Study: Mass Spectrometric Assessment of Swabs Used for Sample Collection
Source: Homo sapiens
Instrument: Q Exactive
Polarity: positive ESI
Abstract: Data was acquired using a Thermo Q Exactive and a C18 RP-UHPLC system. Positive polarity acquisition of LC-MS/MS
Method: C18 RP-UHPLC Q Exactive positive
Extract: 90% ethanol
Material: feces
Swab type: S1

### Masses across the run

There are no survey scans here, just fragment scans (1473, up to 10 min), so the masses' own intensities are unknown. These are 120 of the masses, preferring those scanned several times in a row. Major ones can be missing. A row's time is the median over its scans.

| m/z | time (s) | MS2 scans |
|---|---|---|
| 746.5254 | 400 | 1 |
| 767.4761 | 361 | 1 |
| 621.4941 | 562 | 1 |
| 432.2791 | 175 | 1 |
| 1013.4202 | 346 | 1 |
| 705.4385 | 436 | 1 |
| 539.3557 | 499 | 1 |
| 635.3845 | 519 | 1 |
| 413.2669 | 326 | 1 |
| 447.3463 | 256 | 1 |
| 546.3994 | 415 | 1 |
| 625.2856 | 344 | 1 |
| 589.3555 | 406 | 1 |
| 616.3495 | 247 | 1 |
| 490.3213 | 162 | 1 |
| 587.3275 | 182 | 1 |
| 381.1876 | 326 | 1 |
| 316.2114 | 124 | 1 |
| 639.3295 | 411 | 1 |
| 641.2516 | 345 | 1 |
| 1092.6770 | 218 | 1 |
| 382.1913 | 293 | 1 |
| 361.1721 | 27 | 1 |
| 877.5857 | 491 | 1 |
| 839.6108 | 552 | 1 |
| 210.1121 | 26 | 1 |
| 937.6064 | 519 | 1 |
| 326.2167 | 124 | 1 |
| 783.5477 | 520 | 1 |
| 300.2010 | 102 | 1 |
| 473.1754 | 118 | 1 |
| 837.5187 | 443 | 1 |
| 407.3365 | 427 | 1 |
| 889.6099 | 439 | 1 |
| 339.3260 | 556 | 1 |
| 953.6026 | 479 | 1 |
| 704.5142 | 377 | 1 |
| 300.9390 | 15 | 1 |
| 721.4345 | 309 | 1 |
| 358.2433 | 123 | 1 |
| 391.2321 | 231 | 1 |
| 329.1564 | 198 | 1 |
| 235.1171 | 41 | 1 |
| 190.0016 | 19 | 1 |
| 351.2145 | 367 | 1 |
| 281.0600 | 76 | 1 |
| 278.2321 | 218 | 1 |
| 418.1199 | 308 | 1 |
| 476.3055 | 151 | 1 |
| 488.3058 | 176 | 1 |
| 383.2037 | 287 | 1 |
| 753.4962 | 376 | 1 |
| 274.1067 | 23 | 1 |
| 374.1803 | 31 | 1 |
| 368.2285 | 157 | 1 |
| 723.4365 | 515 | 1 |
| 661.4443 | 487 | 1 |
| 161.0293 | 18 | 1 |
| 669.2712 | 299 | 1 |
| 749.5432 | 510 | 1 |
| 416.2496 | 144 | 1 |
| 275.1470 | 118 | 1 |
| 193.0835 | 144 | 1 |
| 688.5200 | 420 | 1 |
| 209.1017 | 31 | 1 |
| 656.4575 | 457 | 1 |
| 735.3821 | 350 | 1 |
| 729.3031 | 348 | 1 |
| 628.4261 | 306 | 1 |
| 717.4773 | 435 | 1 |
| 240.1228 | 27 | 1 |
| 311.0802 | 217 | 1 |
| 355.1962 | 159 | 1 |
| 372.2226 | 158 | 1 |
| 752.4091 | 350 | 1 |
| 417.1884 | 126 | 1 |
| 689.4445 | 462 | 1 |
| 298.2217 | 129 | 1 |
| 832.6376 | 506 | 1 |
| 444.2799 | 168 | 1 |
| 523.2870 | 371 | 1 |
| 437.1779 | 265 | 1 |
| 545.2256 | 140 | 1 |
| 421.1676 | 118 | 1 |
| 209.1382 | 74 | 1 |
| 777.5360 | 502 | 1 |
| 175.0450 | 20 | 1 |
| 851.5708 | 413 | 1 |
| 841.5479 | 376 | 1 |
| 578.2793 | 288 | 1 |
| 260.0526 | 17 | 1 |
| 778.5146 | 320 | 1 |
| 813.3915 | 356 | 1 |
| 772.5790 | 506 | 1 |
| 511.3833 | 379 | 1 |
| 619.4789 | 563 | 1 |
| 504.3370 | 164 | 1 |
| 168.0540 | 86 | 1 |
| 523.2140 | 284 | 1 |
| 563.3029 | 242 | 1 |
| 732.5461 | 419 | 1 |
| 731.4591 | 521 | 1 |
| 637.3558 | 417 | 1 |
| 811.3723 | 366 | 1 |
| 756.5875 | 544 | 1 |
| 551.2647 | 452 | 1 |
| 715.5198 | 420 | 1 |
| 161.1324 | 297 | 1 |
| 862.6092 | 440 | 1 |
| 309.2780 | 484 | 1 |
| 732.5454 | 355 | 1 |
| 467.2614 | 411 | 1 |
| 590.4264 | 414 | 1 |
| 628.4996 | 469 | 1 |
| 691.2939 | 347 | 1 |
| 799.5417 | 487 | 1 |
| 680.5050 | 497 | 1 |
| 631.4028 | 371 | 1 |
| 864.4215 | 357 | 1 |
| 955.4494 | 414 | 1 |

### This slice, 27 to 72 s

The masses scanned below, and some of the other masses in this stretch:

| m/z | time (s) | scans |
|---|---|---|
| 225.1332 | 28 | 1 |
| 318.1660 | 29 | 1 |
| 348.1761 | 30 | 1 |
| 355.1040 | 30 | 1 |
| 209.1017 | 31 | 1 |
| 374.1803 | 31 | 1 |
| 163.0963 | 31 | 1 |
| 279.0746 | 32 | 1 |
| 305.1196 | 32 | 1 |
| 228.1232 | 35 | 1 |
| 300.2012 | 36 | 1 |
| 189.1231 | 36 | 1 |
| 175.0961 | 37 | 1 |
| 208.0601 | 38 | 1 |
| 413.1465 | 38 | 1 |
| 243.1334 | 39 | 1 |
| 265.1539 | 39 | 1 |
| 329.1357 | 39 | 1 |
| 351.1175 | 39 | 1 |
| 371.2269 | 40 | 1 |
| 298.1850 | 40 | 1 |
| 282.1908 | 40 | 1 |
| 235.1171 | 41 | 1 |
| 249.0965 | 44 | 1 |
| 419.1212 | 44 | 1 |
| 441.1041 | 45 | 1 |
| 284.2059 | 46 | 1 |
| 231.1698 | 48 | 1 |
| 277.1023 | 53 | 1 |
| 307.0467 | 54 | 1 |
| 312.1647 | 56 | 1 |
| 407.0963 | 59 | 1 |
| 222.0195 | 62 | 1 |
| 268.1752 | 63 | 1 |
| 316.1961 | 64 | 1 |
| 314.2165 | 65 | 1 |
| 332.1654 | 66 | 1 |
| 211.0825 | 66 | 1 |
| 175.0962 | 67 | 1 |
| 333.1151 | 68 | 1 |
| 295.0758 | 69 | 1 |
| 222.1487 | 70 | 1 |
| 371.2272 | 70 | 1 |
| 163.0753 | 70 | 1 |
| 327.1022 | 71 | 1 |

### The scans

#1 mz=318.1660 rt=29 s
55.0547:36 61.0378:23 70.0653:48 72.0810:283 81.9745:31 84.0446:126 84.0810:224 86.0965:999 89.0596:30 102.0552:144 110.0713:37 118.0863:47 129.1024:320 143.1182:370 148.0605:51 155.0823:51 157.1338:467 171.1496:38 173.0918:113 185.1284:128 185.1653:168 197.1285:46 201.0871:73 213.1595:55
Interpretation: C13H24N3O6+; most likely C13H23N3O6 as [M+H]+. No structure assigned.
Peaks: 213.1595 C11H21N2O2+; 201.0871 C8H13N2O4+; 197.1285 C10H17N2O2+; 185.1653 C10H21N2O+; 185.1284 C9H17N2O2+; 173.0918 C7H13N2O3+; 157.1338 C8H17N2O+; 155.0823 C7H11N2O2+; 148.0605 C5H10NO4+; 143.1182 C7H15N2O+; 129.1024 C6H13N2O+; 118.0863 C5H12NO2+; 102.0552 C4H8NO2+; 86.0965 C5H12N+; 84.0810 C5H10N+; 84.0446 C4H6NO+; 72.0810 C4H10N+; 70.0653 C4H8N+

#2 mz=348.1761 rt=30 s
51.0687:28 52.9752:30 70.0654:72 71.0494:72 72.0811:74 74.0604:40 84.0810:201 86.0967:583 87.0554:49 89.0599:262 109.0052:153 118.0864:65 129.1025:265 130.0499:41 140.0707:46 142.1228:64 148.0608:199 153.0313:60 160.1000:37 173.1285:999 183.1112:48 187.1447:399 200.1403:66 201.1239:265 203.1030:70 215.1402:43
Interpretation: C14H26N3O7+; most likely C14H25N3O7 as [M+H]+. No structure assigned. Likely class: Polypeptides.
Candidates for C14H25N3O7 [M+H]+, with the chance of each: Leu-Ser-Glu, CC(C)CC(N)C(=O)NC(CO)C(=O)NC(CCC(=O)O)C(=O)O: 0.17; other: 0.83
Peaks: 215.1402 C10H19N2O3+; 203.1030 C8H15N2O4+; 201.1239 C9H17N2O3+; 200.1403 C9H18N3O2+; 187.1447 C9H19N2O2+; 173.1285 C8H17N2O2+; 148.0608 C5H10NO4+; 142.1228 C8H16NO+; 140.0707 C7H10NO2+; 130.0499 C5H8NO3+; 129.1025 C6H13N2O+; 118.0864 C5H12NO2+; 89.0599 C4H9O2+; 87.0554 C3H7N2O+; 86.0967 C5H12N+; 84.0810 C5H10N+; 74.0604 C3H8NO+; 72.0811 C4H10N+; 71.0494 C4H7O+; 70.0654 C4H8N+

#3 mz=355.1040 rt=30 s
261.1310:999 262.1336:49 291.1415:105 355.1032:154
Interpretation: C11H24NaO9S+; most likely C11H24O9S as [M+Na]+. No structure assigned.
Candidates for C11H24O9S [M+Na]+, with the chance of each: O=S(O)OCOCCOCCOCCOCCOCCO (in silico): 0.14; other: 0.86
Peaks: 355.1032 precursor; 291.1415 C11H24NaO7+; 261.1310 C10H22NaO6+

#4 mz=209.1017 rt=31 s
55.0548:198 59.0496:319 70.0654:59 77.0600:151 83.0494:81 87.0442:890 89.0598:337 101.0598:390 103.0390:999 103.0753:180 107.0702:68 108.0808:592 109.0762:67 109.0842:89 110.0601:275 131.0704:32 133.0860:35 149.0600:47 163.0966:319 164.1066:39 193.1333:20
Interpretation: Composition C8H17O6+; not identified further.
Peaks: 163.0966 C7H15O4+; 107.0702 C4H11O3+; 103.0753 C5H11O2+; 103.0390 C4H7O3+; 101.0598 C5H9O2+; 89.0598 C4H9O2+; 87.0442 C4H7O2+; 83.0494 C5H7O+; 77.0600 C3H9O2+; 59.0496 C3H7O+; 55.0548 C4H7+

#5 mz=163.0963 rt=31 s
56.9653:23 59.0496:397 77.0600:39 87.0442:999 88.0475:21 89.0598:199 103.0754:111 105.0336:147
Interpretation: Composition C7H15O4+; not identified further.
Peaks: 103.0754 C5H11O2+; 89.0598 C4H9O2+; 87.0442 C4H7O2+; 59.0496 C3H7O+

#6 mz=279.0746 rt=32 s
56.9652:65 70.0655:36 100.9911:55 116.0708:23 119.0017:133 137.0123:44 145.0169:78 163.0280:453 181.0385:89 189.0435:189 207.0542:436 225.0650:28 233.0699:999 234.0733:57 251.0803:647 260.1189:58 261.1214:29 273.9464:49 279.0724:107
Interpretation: Likely metal adduct ion.

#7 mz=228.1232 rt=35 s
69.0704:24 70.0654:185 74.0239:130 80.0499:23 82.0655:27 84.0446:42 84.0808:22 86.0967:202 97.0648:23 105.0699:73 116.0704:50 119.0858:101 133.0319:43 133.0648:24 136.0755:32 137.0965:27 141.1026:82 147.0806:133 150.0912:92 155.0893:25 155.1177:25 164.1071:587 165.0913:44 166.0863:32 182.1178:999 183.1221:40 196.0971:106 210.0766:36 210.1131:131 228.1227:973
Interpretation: C11H18NO4+; most likely C11H17NO4 as [M+H]+. No structure assigned. Likely class: Carboxylic acids and derivatives.
Peaks: 228.1227 precursor; 210.1131 C11H16NO3+; 196.0971 C10H14NO3+; 182.1178 C10H16NO2+; 165.0913 C10H13O2+; 164.1071 C10H14NO+; 150.0912 C9H12NO+; 147.0806 C10H11O+; 119.0858 C9H11+; 116.0704 C5H10NO2+; 105.0699 C8H9+; 86.0967 C5H12N+; 84.0446 C4H6NO+; 74.0239 C2H4NO2+; 70.0654 C4H8N+

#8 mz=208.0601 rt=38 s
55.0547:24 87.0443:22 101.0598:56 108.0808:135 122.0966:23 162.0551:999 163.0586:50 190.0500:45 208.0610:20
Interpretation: C10H10NO4+; most likely C10H9NO4 as [M+H]+. No structure assigned.
Peaks: 208.0610 precursor; 190.0500 C10H8NO3+; 162.0551 C9H8NO2+; 108.0808 C7H10N+

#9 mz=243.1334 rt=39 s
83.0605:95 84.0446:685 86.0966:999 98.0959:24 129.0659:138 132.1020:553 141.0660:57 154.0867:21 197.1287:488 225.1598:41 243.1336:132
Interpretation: Level 3: related to the [M+H]+ ion of Pyroglutamylvaline, CC(C)C(NC(=O)C1CCC(=O)N1)C(=O)O, with +CH2 (+14.0157 Da). 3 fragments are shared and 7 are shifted. So [M+H]+ of C11H18N2O4. Likely change: one more CH2 (methylated form or homolog). Treat the relationship as a lead only.
Peaks: 243.1336 precursor; 197.1287 C10H17N2O2+; 132.1020 C6H14NO2+; 129.0659 C5H9N2O2+; 86.0966 C5H12N+; 84.0446 C4H6NO+

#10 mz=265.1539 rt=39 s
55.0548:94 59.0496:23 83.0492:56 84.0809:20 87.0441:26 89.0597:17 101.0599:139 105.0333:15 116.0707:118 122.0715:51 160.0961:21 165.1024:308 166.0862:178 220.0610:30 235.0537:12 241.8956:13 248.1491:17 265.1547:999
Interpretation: Composition C14H21N2O3+; not identified further.
Peaks: 265.1547 precursor; 166.0862 C9H12NO2+; 165.1024 C9H13N2O+; 160.0961 C7H14NO3+; 116.0707 C5H10NO2+; 105.0333 C7H5O+; 101.0599 C5H9O2+; 87.0441 C4H7O2+; 84.0809 C5H10N+; 83.0492 C5H7O+; 59.0496 C3H7O+; 55.0548 C4H7+

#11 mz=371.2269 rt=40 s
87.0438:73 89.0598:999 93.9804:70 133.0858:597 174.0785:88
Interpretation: [M+H]+ of C16H34O9; best candidate, uncertain: Octaethylene glycol, OCCOCCOCCOCCOCCOCCOCCOCCO. Likely class: Organooxygen compounds.
Candidates for C16H34O9 [M+H]+, with the chance of each: Octaethylene glycol, OCCOCCOCCOCCOCCOCCOCCOCCO: 0.63; other: 0.37
Peaks: 89.0598 C4H9O2+; 87.0438 C4H7O2+

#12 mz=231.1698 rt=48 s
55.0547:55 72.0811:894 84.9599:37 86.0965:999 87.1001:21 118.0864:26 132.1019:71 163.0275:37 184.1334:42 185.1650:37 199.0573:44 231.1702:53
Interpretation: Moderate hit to ValylIsoleucine, CCC(C)C(NC(=O)C(N)C(C)C)C(=O)O; C11H22N2O3 as [M+H]+. The formula is firmer than the structure. Alternative with the same formula: Leucylvaline (CC(C)CC(N)C(=O)NC(C(=O)O)C(C)C). Class: Organic acids and derivatives > Carboxylic acids and derivatives.
Peaks: 231.1702 precursor; 185.1650 C10H21N2O+; 132.1019 C6H14NO2+; 86.0965 C5H12N+; 72.0811 C4H10N+; 55.0547 C4H7+

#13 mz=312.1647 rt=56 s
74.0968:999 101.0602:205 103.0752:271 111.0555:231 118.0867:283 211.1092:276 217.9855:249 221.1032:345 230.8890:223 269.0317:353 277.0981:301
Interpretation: Low-mass fragments fit 118.0867 C5H12NO2+, 111.0555 C5H7N2O+, 103.0752 C5H11O2+, 101.0602 C5H9O2+, 74.0968 C4H12N+.

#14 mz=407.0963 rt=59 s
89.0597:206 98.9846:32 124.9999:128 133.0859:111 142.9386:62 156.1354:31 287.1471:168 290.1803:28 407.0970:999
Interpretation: Low-mass fragments fit 89.0597 C4H9O2+. Commonly read as 89.0597 (polyethylene glycol unit), though other structures fit.

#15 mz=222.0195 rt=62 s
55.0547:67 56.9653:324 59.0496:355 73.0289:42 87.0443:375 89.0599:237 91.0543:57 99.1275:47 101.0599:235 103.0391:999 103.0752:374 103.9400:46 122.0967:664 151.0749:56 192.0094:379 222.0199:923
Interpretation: Mass differences fit CH2O to 192.0094. Low-mass fragments fit 103.0391 C4H7O3+, 87.0443 C4H7O2+, 59.0496 C3H7O+.

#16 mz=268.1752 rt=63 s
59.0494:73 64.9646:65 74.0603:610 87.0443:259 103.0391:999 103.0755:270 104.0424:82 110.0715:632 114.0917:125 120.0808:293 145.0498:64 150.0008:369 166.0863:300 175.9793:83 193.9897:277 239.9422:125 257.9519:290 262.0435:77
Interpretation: Composition C11H26NO6+; not identified further.
Peaks: 166.0863 C9H12NO2+; 145.0498 C6H9O4+; 103.0755 C5H11O2+; 103.0391 C4H7O3+; 87.0443 C4H7O2+; 59.0494 C3H7O+

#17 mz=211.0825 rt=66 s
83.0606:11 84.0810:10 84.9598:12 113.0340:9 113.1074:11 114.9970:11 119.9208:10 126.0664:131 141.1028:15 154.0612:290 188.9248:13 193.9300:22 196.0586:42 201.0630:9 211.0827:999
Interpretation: Likely 1,3,7-trimethyluric acid, Cn1c(=O)c2c(nc(O)n2C)n(C)c1=O (C8H10N4O3, [M+H]+). Likely class: Imidazopyrimidines.
Candidates for C8H10N4O3 [M+H]+, with the chance of each: 1,3,7-trimethyluric acid, Cn1c(=O)c2c(nc(O)n2C)n(C)c1=O: 0.81; 1,7,9-trimethyl-3H-purine-2,6,8-trione, Cn1c(=O)[nH]c2c(c1=O)n(C)c(=O)n2C: 0.04; other: 0.15
Peaks: 211.0827 precursor; 196.0586 C7H8N4O3+•; 154.0612 C6H8N3O2+; 126.0664 C5H8N3O+

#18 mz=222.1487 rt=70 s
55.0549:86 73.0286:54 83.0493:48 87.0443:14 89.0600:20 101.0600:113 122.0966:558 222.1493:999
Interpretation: Composition C13H20NO2+; not identified further.
Peaks: 222.1493 precursor; 122.0966 C8H12N+; 101.0600 C5H9O2+; 83.0493 C5H7O+; 73.0286 C3H5O2+; 55.0549 C4H7+

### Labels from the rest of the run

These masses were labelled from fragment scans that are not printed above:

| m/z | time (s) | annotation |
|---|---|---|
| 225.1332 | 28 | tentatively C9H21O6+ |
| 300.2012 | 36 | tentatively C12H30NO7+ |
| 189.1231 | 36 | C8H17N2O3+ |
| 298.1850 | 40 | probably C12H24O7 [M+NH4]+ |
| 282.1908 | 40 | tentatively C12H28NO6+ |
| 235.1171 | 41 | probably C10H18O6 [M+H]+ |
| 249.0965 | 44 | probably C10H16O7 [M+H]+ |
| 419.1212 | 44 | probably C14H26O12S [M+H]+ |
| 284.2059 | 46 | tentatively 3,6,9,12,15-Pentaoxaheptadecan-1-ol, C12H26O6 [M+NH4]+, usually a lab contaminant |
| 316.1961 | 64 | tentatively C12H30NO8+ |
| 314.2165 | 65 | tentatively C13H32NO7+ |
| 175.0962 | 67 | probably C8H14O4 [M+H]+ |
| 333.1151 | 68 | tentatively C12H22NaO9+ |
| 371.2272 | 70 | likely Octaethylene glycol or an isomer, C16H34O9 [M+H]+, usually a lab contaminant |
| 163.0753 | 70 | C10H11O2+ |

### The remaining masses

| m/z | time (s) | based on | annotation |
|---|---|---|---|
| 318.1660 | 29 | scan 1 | probably C13H23N3O6 [M+H]+ |
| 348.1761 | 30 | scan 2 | probably C14H25N3O7 [M+H]+ |
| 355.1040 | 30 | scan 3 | probably C11H24O9S [M+Na]+ |
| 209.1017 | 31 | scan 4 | C8H17O6+ |
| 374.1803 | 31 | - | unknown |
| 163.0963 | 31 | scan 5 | C7H15O4+ |
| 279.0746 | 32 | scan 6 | probably a metal adduct ion |
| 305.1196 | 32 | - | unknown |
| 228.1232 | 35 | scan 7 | probably C11H17NO4 [M+H]+ |
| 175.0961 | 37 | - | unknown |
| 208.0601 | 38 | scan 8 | probably C10H9NO4 [M+H]+ |
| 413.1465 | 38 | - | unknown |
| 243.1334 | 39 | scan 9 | probably C11H18N2O4 [M+H]+ |
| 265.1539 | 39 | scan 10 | C14H21N2O3+ |
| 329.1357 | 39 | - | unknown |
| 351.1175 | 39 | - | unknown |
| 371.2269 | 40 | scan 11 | tentatively Octaethylene glycol, C16H34O9 [M+H]+, usually a lab contaminant |
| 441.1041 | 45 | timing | probably [M+Na]+ of the molecule that gives 419.1212 (C14H26O12S) |
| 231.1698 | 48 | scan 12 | tentatively ValylIsoleucine or an isomer, C11H22N2O3 [M+H]+ |
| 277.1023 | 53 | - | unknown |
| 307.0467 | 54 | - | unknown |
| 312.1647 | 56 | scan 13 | unknown |
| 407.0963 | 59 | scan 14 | unknown |
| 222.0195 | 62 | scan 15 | unknown |
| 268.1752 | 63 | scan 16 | C11H26NO6+ |
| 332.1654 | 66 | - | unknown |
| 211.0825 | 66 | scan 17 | likely 1,3,7-trimethyluric acid, C8H10N4O3 [M+H]+ |
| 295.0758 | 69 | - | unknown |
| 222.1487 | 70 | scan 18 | C13H20NO2+ |
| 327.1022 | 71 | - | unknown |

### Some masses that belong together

- At 44 s, 2 masses probably come from one molecule, C14H26O12S: 419.1212 [M+H]+ and 441.1041 [M+Na]+.